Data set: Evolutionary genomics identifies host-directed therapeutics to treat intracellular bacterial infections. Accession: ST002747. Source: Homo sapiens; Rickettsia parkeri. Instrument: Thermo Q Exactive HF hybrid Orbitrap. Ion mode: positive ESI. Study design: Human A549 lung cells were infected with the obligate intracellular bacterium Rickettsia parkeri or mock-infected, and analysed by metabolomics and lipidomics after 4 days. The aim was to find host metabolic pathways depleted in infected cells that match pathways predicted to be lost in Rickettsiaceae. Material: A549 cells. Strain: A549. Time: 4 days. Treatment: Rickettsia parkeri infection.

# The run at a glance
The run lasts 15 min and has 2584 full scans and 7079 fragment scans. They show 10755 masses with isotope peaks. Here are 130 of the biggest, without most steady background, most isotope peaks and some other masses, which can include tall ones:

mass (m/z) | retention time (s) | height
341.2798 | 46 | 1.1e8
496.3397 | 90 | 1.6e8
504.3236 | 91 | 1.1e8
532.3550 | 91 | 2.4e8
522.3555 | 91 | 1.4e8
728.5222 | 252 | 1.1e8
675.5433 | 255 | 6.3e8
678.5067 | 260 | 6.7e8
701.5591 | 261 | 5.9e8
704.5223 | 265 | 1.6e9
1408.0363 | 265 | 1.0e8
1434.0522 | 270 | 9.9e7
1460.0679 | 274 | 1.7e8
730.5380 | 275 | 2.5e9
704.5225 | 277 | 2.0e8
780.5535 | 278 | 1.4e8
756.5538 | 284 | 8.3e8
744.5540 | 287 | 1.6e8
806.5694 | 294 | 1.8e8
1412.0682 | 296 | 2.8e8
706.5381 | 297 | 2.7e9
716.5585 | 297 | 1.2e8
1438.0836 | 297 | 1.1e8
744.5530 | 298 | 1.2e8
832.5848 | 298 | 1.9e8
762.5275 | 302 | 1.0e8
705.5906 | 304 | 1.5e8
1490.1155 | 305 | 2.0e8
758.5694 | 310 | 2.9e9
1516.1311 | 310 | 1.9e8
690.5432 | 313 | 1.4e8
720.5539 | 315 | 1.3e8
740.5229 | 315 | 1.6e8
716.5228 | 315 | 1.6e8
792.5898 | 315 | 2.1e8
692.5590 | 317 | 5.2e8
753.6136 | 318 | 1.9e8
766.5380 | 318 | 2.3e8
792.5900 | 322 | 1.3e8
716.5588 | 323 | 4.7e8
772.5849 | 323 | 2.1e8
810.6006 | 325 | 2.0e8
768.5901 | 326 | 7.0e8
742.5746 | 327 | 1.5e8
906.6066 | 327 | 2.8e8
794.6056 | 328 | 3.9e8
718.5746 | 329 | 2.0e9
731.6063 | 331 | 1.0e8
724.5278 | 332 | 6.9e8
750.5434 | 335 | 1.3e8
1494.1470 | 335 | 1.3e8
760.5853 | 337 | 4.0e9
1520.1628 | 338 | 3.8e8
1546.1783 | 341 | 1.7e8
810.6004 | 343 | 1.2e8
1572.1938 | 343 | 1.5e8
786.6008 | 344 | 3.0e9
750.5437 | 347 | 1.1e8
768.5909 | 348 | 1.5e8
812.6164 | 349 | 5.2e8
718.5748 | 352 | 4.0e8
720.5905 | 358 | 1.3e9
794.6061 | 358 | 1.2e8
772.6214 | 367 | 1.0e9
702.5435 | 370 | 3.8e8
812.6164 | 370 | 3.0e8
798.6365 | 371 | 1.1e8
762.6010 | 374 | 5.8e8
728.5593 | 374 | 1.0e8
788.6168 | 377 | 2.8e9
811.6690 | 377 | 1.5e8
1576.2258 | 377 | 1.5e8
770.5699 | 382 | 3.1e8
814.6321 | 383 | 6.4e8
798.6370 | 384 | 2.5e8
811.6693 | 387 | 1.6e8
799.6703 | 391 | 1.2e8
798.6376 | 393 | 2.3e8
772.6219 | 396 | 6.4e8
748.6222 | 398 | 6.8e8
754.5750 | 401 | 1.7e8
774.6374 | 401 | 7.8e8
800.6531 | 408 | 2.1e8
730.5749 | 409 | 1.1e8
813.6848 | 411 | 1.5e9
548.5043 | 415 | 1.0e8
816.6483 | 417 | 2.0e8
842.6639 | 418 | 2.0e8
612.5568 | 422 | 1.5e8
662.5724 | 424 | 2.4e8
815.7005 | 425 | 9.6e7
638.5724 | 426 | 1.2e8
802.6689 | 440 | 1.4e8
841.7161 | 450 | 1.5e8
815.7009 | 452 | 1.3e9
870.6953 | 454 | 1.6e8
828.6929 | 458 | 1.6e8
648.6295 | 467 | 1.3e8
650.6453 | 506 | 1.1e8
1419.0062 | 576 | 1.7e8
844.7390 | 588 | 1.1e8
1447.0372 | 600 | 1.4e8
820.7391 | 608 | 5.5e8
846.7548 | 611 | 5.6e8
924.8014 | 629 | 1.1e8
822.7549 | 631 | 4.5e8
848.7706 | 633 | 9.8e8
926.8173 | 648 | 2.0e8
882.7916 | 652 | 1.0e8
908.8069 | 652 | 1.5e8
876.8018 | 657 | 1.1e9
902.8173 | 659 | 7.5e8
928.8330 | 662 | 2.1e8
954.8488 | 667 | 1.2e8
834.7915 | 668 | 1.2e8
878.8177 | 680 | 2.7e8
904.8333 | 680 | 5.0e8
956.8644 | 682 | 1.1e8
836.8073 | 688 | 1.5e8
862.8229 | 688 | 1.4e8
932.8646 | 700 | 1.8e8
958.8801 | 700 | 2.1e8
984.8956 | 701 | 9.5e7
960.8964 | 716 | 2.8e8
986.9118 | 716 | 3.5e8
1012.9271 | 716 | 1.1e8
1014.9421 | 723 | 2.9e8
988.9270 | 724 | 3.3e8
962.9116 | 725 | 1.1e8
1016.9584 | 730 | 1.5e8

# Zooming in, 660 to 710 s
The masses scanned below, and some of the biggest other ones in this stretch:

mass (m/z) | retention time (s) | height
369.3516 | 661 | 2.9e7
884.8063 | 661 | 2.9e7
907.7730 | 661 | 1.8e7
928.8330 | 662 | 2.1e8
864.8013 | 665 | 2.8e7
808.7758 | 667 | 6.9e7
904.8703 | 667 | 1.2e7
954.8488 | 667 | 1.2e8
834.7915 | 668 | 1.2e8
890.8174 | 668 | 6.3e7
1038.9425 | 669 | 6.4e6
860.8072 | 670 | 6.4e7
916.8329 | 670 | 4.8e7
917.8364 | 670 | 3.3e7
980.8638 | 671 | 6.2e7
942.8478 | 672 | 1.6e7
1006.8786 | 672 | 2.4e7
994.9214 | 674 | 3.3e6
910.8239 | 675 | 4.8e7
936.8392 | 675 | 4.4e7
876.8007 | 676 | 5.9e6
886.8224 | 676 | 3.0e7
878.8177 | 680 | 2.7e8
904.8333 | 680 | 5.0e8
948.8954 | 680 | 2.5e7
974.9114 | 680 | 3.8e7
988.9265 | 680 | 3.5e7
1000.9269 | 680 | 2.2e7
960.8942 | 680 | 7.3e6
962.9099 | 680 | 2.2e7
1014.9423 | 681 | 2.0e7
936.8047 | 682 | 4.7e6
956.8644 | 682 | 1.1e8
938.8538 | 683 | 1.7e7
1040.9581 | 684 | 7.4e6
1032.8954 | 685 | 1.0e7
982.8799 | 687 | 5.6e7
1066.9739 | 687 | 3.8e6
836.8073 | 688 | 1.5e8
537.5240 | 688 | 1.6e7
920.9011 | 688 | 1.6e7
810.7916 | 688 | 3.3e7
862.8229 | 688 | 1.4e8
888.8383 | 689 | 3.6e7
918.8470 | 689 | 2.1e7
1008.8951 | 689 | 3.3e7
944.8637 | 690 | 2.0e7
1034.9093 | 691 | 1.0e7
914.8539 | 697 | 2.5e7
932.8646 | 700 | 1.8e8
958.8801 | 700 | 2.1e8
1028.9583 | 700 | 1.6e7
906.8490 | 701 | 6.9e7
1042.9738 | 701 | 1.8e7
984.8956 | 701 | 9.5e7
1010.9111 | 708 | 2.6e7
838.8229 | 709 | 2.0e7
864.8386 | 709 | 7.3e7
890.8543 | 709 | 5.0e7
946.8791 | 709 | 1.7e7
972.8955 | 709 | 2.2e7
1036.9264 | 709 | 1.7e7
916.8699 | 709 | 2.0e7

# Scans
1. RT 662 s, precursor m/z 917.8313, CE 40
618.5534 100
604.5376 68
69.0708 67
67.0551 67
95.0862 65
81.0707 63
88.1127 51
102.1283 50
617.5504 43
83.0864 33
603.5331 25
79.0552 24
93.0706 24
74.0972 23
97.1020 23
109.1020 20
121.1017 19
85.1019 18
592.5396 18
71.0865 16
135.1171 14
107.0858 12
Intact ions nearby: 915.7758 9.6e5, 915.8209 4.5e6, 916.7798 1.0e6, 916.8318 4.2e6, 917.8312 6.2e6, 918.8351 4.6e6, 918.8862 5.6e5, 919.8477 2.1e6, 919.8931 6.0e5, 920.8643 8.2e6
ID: Best ion formula, uncertain: C57H109N2O6+. This ion alone may not settle the call. Estimated probability 0.87.
Fragment ions: 617.5504 = C35H73N2O6+; 603.5331 = C34H71N2O6+; 135.1171 = C10H15+; 121.1017 = C9H13+; 109.1020 = C8H13+; 107.0858 = C8H11+; 102.1283 = C6H16N+; 97.1020 = C7H13+; 95.0862 = C7H11+; 93.0706 = C7H9+; 88.1127 = C5H14N+; 85.1019 = C6H13+; 83.0864 = C6H11+; 81.0707 = C6H9+; 79.0552 = C6H7+; 74.0972 = C4H12N+; 71.0865 = C5H11+; 69.0708 = C5H9+; 67.0551 = C5H7+

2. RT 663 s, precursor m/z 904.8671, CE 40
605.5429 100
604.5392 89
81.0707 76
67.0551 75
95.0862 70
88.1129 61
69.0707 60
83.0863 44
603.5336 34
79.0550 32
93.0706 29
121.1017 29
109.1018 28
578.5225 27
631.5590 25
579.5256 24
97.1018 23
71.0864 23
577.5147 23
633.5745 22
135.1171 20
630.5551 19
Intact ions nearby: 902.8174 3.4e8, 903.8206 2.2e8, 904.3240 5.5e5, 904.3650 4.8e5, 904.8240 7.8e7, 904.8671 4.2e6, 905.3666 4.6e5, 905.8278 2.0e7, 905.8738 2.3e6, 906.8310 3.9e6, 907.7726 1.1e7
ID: Low-mass fragments fit 121.1017 C9H13+, 109.1018 C8H13+, 97.1018 C7H13+, 95.0862 C7H11+, 93.0706 C7H9+, 88.1129 C5H14N+, 83.0863 C6H11+, 81.0707 C6H9+, 79.0550 C6H7+, 71.0864 C5H11+, 69.0707 C5H9+, 67.0551 C5H7+. The spectrum may be mixed.

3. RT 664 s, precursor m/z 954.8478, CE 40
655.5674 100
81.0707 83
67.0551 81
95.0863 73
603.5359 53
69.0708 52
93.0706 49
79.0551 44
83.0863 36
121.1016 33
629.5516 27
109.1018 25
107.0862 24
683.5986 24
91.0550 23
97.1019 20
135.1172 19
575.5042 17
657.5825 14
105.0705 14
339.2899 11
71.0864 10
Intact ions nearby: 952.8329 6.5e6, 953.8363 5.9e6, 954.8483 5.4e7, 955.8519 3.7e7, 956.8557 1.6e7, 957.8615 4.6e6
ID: Level 3: TG 58:5 | C61H108O6 | [M+NH4]+.
Fragment ions: 135.1172 = C10H15+; 121.1016 = C9H13+; 109.1018 = C8H13+; 107.0862 = C8H11+; 105.0705 = C8H9+; 97.1019 = C7H13+; 95.0863 = C7H11+; 93.0706 = C7H9+; 91.0550 = C7H7+; 83.0863 = C6H11+; 81.0707 = C6H9+; 79.0551 = C6H7+; 71.0864 = C5H11+; 69.0708 = C5H9+; 67.0551 = C5H7+

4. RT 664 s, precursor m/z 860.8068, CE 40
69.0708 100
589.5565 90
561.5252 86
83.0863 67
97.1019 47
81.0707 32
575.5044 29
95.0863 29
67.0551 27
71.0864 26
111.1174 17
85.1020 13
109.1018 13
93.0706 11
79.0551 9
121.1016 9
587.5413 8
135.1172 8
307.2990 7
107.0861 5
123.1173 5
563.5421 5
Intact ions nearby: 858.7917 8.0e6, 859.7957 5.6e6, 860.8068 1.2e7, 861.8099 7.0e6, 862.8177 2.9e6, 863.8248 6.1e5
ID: C55H106NO5+; most likely C55H102O5 as [M+NH4]+. No structure assigned. Estimated probability 0.98. Class: Glycerolipids.
Fragment ions: 563.5421 = C37H71O3+; 135.1172 = C10H15+; 123.1173 = C9H15+; 121.1016 = C9H13+; 111.1174 = C8H15+; 109.1018 = C8H13+; 107.0861 = C8H11+; 97.1019 = C7H13+; 95.0863 = C7H11+; 93.0706 = C7H9+; 85.1020 = C6H13+; 83.0863 = C6H11+; 81.0707 = C6H9+; 79.0551 = C6H7+; 71.0864 = C5H11+; 69.0708 = C5H9+; 67.0551 = C5H7+

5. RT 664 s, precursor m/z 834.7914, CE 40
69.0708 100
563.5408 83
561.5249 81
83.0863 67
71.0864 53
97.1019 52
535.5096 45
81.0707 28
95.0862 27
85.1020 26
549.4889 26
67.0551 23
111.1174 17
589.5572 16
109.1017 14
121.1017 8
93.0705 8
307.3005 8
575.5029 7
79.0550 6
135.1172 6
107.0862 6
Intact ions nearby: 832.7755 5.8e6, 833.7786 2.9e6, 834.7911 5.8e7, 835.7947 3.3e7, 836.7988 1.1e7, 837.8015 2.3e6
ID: C53H104NO5+; most likely C53H100O5 as [M+NH4]+. No structure assigned. Estimated probability 0.95. Class: Glycerolipids.
Fragment ions: 589.5572 = C39H73O3+; 307.3005 = C21H39O+; 135.1172 = C10H15+; 121.1017 = C9H13+; 111.1174 = C8H15+; 109.1017 = C8H13+; 107.0862 = C8H11+; 97.1019 = C7H13+; 95.0862 = C7H11+; 93.0705 = C7H9+; 85.1020 = C6H13+; 83.0863 = C6H11+; 81.0707 = C6H9+; 79.0550 = C6H7+; 71.0864 = C5H11+; 69.0708 = C5H9+; 67.0551 = C5H7+

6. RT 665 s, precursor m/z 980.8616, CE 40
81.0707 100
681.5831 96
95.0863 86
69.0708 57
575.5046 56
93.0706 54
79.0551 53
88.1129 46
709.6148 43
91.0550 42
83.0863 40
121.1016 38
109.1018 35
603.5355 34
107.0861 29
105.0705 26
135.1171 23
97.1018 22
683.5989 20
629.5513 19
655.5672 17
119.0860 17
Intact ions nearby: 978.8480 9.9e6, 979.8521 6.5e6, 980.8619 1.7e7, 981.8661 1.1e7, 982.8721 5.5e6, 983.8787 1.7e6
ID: Ion formula C63H114NO6+; adduct and structure open. Estimated probability 0.92. Class: Glycerolipids.
Fragment ions: 135.1171 = C10H15+; 121.1016 = C9H13+; 119.0860 = C9H11+; 109.1018 = C8H13+; 107.0861 = C8H11+; 105.0705 = C8H9+; 97.1018 = C7H13+; 95.0863 = C7H11+; 93.0706 = C7H9+; 91.0550 = C7H7+; 83.0863 = C6H11+; 81.0707 = C6H9+; 79.0551 = C6H7+; 69.0708 = C5H9+

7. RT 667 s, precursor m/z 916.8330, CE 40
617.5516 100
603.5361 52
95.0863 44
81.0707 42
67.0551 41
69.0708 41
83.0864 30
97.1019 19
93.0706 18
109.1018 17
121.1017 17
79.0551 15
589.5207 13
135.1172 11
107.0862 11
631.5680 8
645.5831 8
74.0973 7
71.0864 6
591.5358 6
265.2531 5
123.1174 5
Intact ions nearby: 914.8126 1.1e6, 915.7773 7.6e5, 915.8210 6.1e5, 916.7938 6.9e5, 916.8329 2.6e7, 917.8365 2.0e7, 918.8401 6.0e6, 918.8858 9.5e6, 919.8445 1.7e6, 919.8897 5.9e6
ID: Level 3: TG 55:3 | C58H106O6 | [M+NH4]+.
Fragment ions: 631.5680 = C41H75O4+; 135.1172 = C10H15+; 123.1174 = C9H15+; 121.1017 = C9H13+; 109.1018 = C8H13+; 107.0862 = C8H11+; 97.1019 = C7H13+; 95.0863 = C7H11+; 93.0706 = C7H9+; 83.0864 = C6H11+; 81.0707 = C6H9+; 79.0551 = C6H7+; 74.0973 = C4H12N+; 71.0864 = C5H11+; 69.0708 = C5H9+; 67.0551 = C5H7+

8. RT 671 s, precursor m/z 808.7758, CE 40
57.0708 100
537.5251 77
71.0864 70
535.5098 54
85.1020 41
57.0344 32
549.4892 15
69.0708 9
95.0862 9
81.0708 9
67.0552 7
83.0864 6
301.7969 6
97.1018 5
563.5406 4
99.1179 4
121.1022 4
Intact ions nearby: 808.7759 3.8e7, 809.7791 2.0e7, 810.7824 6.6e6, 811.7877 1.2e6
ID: C51H102NO5+; most likely C51H98O5 as [M+NH4]+. No structure assigned. Estimated probability 0.96. Class: Glycerolipids.
Fragment ions: 121.1022 = C9H13+; 99.1179 = C7H15+; 97.1018 = C7H13+; 95.0862 = C7H11+; 85.1020 = C6H13+; 83.0864 = C6H11+; 81.0708 = C6H9+; 71.0864 = C5H11+; 69.0708 = C5H9+; 67.0552 = C5H7+; 57.0708 = C4H9+; 57.0344 = C3H5O+

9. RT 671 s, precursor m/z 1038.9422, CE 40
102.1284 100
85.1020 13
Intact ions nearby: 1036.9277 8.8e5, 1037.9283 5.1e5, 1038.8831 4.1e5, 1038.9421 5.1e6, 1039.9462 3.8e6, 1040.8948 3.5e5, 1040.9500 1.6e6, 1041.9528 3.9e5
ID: Low-mass fragments fit 102.1284 C6H16N+, 85.1020 C6H13+.

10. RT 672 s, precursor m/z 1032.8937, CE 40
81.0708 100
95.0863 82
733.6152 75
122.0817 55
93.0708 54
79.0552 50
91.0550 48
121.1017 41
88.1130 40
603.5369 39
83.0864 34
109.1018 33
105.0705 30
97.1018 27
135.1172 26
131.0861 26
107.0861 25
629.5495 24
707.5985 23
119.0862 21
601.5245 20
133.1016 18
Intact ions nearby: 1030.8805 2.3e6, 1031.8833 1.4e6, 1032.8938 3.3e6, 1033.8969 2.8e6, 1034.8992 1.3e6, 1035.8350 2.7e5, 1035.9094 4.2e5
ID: Ion formula C67H118NO6+; adduct and structure open. Estimated probability 0.99. Class: Glycerolipids.
Fragment ions: 733.6152 = C49H81O4+; 603.5369 = C39H71O4+; 601.5245 = C39H69O4+; 135.1172 = C10H15+; 133.1016 = C10H13+; 131.0861 = C10H11+; 121.1017 = C9H13+; 119.0862 = C9H11+; 109.1018 = C8H13+; 107.0861 = C8H11+; 105.0705 = C8H9+; 97.1018 = C7H13+; 95.0863 = C7H11+; 93.0708 = C7H9+; 91.0550 = C7H7+; 83.0864 = C6H11+; 81.0708 = C6H9+; 79.0552 = C6H7+

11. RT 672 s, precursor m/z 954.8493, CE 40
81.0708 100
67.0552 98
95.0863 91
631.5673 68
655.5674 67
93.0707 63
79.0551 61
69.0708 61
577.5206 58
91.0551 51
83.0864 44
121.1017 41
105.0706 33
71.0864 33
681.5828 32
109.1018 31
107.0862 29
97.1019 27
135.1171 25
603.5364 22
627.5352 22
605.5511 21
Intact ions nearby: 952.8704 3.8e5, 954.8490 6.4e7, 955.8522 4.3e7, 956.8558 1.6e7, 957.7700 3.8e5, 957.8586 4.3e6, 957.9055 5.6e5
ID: triacylglycerol; TG 58:5; C61H108O6; [M+NH4]+.
Fragment ions: 135.1171 = C10H15+; 121.1017 = C9H13+; 109.1018 = C8H13+; 107.0862 = C8H11+; 105.0706 = C8H9+; 97.1019 = C7H13+; 95.0863 = C7H11+; 93.0707 = C7H9+; 91.0551 = C7H7+; 83.0864 = C6H11+; 81.0708 = C6H9+; 79.0551 = C6H7+; 71.0864 = C5H11+; 69.0708 = C5H9+; 67.0552 = C5H7+

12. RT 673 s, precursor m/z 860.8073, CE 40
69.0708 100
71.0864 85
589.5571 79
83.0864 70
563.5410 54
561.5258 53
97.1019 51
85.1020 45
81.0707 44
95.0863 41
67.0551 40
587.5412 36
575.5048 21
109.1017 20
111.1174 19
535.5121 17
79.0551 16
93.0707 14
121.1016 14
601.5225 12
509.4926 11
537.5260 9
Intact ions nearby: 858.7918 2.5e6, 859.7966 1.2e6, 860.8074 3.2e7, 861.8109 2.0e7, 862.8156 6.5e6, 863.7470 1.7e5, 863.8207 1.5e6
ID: C55H106NO5+; most likely C55H102O5 as [M+NH4]+. No structure assigned. Estimated probability 0.96. Class: Glycerolipids.
Fragment ions: 561.5258 = C37H69O3+; 537.5260 = C35H69O3+; 535.5121 = C35H67O3+; 121.1016 = C9H13+; 111.1174 = C8H15+; 109.1017 = C8H13+; 97.1019 = C7H13+; 95.0863 = C7H11+; 93.0707 = C7H9+; 85.1020 = C6H13+; 83.0864 = C6H11+; 81.0707 = C6H9+; 79.0551 = C6H7+; 71.0864 = C5H11+; 69.0708 = C5H9+; 67.0551 = C5H7+

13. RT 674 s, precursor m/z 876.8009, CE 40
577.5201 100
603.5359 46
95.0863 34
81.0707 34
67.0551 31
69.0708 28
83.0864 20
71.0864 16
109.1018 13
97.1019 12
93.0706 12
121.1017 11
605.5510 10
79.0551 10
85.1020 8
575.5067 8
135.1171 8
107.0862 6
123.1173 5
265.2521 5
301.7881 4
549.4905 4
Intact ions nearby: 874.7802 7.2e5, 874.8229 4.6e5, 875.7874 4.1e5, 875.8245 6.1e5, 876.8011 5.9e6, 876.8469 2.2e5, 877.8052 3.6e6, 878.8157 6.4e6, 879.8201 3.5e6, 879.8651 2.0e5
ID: triacylglycerol; TG 52:2; C55H102O6; [M+NH4]+.
Fragment ions: 575.5067 = C37H67O4+; 549.4905 = C35H65O4+; 135.1171 = C10H15+; 123.1173 = C9H15+; 121.1017 = C9H13+; 109.1018 = C8H13+; 107.0862 = C8H11+; 97.1019 = C7H13+; 95.0863 = C7H11+; 93.0706 = C7H9+; 85.1020 = C6H13+; 83.0864 = C6H11+; 81.0707 = C6H9+; 79.0551 = C6H7+; 71.0864 = C5H11+; 69.0708 = C5H9+; 67.0551 = C5H7+

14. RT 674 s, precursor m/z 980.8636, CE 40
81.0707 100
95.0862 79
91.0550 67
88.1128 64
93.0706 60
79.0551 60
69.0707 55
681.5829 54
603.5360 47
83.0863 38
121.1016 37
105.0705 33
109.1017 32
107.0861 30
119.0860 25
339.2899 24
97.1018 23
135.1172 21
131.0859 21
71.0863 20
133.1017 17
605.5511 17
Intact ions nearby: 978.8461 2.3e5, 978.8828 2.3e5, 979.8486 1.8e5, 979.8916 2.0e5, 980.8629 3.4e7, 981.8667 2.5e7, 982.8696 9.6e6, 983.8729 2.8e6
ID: Ion formula C63H114NO6+; adduct and structure open. Estimated probability 0.92. Class: Glycerolipids.
Fragment ions: 135.1172 = C10H15+; 133.1017 = C10H13+; 131.0859 = C10H11+; 121.1016 = C9H13+; 119.0860 = C9H11+; 109.1017 = C8H13+; 107.0861 = C8H11+; 105.0705 = C8H9+; 97.1018 = C7H13+; 95.0862 = C7H11+; 93.0706 = C7H9+; 91.0550 = C7H7+; 83.0863 = C6H11+; 81.0707 = C6H9+; 79.0551 = C6H7+; 71.0863 = C5H11+; 69.0707 = C5H9+

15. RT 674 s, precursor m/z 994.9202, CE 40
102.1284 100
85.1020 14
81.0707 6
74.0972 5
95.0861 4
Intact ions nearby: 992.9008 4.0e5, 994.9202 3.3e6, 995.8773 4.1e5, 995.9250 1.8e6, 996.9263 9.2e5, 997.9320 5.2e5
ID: Low-mass fragments fit 102.1284 C6H16N+, 85.1020 C6H13+, 81.0707 C6H9+.

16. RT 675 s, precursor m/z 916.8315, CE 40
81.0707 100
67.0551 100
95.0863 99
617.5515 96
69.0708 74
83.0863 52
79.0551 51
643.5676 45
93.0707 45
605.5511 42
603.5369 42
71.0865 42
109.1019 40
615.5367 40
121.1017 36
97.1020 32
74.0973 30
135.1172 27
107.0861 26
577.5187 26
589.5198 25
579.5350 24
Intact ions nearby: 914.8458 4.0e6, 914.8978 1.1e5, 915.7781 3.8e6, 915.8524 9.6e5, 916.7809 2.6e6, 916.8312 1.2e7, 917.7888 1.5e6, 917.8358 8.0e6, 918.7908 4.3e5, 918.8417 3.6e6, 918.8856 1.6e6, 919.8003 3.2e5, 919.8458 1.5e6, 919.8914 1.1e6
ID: Ion formula C58H110NO6+; adduct and structure open. Estimated probability 1.00. Class: Glycerolipids.
Fragment ions: 615.5367 = C40H71O4+; 603.5369 = C39H71O4+; 135.1172 = C10H15+; 121.1017 = C9H13+; 109.1019 = C8H13+; 107.0861 = C8H11+; 97.1020 = C7H13+; 95.0863 = C7H11+; 93.0707 = C7H9+; 83.0863 = C6H11+; 81.0707 = C6H9+; 79.0551 = C6H7+; 71.0865 = C5H11+; 69.0708 = C5H9+; 67.0551 = C5H7+

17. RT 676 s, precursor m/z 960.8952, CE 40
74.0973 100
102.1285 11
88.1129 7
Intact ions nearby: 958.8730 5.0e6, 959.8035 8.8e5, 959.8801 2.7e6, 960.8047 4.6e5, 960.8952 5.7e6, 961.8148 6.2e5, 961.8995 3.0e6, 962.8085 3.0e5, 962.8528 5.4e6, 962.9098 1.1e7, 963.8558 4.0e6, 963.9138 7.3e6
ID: Ion formula C61H118NO6+; adduct and structure open. Estimated probability 0.92.

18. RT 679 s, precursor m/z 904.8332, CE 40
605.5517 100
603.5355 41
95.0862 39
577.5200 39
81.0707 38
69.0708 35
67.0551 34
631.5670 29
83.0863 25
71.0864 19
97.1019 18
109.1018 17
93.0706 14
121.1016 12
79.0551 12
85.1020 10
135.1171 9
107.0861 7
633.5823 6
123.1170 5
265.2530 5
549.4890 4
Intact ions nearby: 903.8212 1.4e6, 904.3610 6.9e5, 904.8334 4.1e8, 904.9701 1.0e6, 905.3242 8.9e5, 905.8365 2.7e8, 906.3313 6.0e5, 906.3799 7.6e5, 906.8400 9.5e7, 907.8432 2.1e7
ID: Lipid: TG 54:2 (C57H106O6, [M+NH4]+).
Fragment ions: 135.1171 = C10H15+; 123.1170 = C9H15+; 121.1016 = C9H13+; 109.1018 = C8H13+; 107.0861 = C8H11+; 97.1019 = C7H13+; 95.0862 = C7H11+; 93.0706 = C7H9+; 85.1020 = C6H13+; 83.0863 = C6H11+; 81.0707 = C6H9+; 79.0551 = C6H7+; 71.0864 = C5H11+; 69.0708 = C5H9+; 67.0551 = C5H7+

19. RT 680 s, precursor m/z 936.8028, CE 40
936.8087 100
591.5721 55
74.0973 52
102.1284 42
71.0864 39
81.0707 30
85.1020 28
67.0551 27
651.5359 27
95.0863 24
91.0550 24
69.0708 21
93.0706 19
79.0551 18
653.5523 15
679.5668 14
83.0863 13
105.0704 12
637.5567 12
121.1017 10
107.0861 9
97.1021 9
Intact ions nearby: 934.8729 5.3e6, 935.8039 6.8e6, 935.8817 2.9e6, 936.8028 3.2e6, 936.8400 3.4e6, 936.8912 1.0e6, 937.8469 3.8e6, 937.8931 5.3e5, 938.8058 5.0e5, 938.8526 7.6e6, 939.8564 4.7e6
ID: Low-mass fragments fit 121.1017 C9H13+, 107.0861 C8H11+, 105.0704 C8H9+, 102.1284 C6H16N+, 97.1021 C7H13+, 95.0863 C7H11+, 93.0706 C7H9+, 91.0550 C7H7+, 85.1020 C6H13+, 83.0863 C6H11+, 81.0707 C6H9+, 79.0551 C6H7+, 74.0973 C4H12N+, 71.0864 C5H11+, 69.0708 C5H9+, 67.0551 C5H7+. Often a marker: 91.0550 (benzyl or tropylium); isomers are possible. The spectrum may be mixed.

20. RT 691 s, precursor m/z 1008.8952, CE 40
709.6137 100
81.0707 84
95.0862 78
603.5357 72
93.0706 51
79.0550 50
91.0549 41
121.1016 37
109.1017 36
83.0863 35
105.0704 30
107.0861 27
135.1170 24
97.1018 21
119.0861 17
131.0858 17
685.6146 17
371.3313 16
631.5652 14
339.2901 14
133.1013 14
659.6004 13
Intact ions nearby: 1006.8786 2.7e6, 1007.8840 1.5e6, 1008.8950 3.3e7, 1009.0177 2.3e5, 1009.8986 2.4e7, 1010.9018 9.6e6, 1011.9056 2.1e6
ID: Ion formula C65H118NO6+; adduct and structure open. Estimated probability 0.99. Class: Glycerolipids.
Fragment ions: 659.6004 = C43H79O4+; 135.1170 = C10H15+; 133.1013 = C10H13+; 131.0858 = C10H11+; 121.1016 = C9H13+; 119.0861 = C9H11+; 109.1017 = C8H13+; 107.0861 = C8H11+; 105.0704 = C8H9+; 97.1018 = C7H13+; 95.0862 = C7H11+; 93.0706 = C7H9+; 91.0549 = C7H7+; 83.0863 = C6H11+; 81.0707 = C6H9+; 79.0550 = C6H7+

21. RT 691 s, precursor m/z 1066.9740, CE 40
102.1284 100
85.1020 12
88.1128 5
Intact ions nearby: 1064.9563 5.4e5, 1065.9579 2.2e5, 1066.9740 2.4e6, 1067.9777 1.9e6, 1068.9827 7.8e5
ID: Low-mass fragments fit 102.1284 C6H16N+, 88.1128 C5H14N+, 85.1020 C6H13+.

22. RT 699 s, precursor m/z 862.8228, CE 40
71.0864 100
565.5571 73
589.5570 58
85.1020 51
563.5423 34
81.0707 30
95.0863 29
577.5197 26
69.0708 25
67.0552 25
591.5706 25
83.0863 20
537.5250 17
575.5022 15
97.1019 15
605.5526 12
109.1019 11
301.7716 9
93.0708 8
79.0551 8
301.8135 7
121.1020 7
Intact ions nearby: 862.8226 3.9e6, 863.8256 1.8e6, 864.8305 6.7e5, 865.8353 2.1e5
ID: Best ion formula, uncertain: C55H108NO5+.
Fragment ions: 605.5526 = C39H73O4+; 563.5423 = C37H71O3+; 121.1020 = C9H13+; 109.1019 = C8H13+; 97.1019 = C7H13+; 95.0863 = C7H11+; 93.0708 = C7H9+; 85.1020 = C6H13+; 83.0863 = C6H11+; 81.0707 = C6H9+; 79.0551 = C6H7+; 71.0864 = C5H11+; 69.0708 = C5H9+; 67.0552 = C5H7+

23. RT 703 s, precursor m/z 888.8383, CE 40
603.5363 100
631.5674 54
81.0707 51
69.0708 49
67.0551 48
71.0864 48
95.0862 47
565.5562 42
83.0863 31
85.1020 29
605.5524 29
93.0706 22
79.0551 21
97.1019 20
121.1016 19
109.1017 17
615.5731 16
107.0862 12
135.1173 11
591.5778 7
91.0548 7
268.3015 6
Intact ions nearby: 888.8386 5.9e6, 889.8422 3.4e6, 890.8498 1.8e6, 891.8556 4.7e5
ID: Best ion formula, uncertain: C57H110NO5+. Estimated probability 0.71.
Fragment ions: 615.5731 = C41H75O3+; 605.5524 = C39H73O4+; 268.3015 = C18H38N+; 135.1173 = C10H15+; 121.1016 = C9H13+; 109.1017 = C8H13+; 107.0862 = C8H11+; 97.1019 = C7H13+; 95.0862 = C7H11+; 93.0706 = C7H9+; 91.0548 = C7H7+; 85.1020 = C6H13+; 83.0863 = C6H11+; 81.0707 = C6H9+; 79.0551 = C6H7+; 71.0864 = C5H11+; 69.0708 = C5H9+; 67.0551 = C5H7+

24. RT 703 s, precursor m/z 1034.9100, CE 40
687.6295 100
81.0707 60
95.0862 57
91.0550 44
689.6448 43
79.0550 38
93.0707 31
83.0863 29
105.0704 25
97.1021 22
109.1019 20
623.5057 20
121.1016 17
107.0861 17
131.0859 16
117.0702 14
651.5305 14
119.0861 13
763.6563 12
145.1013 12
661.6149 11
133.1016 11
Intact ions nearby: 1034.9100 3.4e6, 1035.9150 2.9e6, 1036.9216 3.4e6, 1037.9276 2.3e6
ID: Ion formula C67H120NO6+; adduct and structure open. Estimated probability 0.98. Class: Glycerolipids.
Fragment ions: 661.6149 = C43H81O4+; 623.5057 = C41H67O4+; 145.1013 = C11H13+; 133.1016 = C10H13+; 131.0859 = C10H11+; 121.1016 = C9H13+; 119.0861 = C9H11+; 117.0702 = C9H9+; 109.1019 = C8H13+; 107.0861 = C8H11+; 105.0704 = C8H9+; 97.1021 = C7H13+; 95.0862 = C7H11+; 93.0707 = C7H9+; 91.0550 = C7H7+; 83.0863 = C6H11+; 81.0707 = C6H9+; 79.0550 = C6H7+

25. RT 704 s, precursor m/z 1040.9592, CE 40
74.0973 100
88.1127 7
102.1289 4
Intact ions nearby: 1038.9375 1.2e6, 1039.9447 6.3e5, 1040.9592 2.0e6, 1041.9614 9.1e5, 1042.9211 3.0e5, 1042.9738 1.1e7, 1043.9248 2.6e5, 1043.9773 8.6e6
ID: Best ion formula, uncertain: C67H126NO6+. A better scan would help confirm this. Estimated probability 0.85.

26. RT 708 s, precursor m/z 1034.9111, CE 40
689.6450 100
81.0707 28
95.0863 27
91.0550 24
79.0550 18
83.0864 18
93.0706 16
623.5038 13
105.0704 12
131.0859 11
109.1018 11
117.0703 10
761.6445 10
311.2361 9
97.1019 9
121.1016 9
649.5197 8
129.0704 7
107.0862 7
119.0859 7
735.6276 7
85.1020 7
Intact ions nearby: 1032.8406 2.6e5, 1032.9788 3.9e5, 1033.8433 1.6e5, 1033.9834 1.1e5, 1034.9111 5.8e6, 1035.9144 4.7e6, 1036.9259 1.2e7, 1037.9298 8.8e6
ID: Ion formula C67H120NO6+; adduct and structure open. Estimated probability 0.98. Class: Glycerolipids.
Fragment ions: 131.0859 = C10H11+; 129.0704 = C10H9+; 121.1016 = C9H13+; 119.0859 = C9H11+; 117.0703 = C9H9+; 109.1018 = C8H13+; 107.0862 = C8H11+; 105.0704 = C8H9+; 97.1019 = C7H13+; 95.0863 = C7H11+; 93.0706 = C7H9+; 91.0550 = C7H7+; 85.1020 = C6H13+; 83.0864 = C6H11+; 81.0707 = C6H9+; 79.0550 = C6H7+

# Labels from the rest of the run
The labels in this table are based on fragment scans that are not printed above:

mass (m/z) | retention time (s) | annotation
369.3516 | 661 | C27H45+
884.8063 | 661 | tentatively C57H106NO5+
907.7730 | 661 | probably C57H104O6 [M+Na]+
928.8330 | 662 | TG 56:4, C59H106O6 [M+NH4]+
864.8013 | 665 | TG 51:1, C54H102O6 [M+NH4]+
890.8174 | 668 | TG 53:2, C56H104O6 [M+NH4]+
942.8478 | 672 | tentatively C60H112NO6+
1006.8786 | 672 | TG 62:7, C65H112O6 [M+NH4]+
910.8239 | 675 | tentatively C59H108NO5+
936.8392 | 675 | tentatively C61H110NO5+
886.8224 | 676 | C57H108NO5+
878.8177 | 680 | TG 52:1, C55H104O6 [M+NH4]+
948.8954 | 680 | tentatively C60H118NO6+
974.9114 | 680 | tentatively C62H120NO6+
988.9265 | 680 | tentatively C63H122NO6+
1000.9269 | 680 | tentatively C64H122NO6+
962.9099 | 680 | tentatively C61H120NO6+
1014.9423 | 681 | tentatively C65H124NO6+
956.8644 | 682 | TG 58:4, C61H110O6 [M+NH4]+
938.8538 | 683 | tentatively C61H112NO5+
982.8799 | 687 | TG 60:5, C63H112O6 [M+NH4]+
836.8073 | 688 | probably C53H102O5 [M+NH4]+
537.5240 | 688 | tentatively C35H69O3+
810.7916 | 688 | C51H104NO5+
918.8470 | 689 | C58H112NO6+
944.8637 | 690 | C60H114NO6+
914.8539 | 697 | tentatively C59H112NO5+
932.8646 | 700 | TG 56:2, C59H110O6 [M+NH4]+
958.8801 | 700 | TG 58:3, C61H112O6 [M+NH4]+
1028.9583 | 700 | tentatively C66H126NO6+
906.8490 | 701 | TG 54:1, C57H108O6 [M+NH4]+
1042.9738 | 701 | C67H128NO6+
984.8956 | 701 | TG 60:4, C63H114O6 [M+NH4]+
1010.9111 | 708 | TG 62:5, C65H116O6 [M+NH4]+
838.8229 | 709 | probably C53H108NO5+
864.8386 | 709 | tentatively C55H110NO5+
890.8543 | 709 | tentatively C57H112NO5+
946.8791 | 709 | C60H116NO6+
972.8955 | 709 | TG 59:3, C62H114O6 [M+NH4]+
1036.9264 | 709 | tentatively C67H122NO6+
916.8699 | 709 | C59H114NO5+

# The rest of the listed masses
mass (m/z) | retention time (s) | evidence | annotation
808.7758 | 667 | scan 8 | probably C51H98O5 [M+NH4]+
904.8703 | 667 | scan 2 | not assigned
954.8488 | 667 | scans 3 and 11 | TG 58:5, C61H108O6 [M+NH4]+
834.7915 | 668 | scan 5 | probably C53H100O5 [M+NH4]+
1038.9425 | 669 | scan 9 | not assigned
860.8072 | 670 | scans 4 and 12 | probably C55H102O5 [M+NH4]+
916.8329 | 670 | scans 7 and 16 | TG 55:3, C58H106O6 [M+NH4]+
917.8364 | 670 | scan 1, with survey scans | probably an isotope peak of 916.8329, and not the ion that its scan alone suggests
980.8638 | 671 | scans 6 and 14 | C63H114NO6+
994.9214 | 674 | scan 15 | not assigned
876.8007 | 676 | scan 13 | TG 52:2, C55H102O6 [M+NH4]+
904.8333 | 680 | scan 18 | TG 54:2, C57H106O6 [M+NH4]+
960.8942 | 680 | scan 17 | C61H118NO6+
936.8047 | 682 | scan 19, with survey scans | probably an isotope peak of 935.8043
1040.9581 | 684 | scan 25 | tentatively C67H126NO6+
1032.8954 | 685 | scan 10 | C67H118NO6+
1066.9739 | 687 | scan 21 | not assigned
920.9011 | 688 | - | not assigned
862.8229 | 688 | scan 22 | tentatively C55H108NO5+
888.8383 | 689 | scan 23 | tentatively C57H110NO5+
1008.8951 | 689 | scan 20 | C65H118NO6+
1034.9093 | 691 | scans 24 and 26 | C67H120NO6+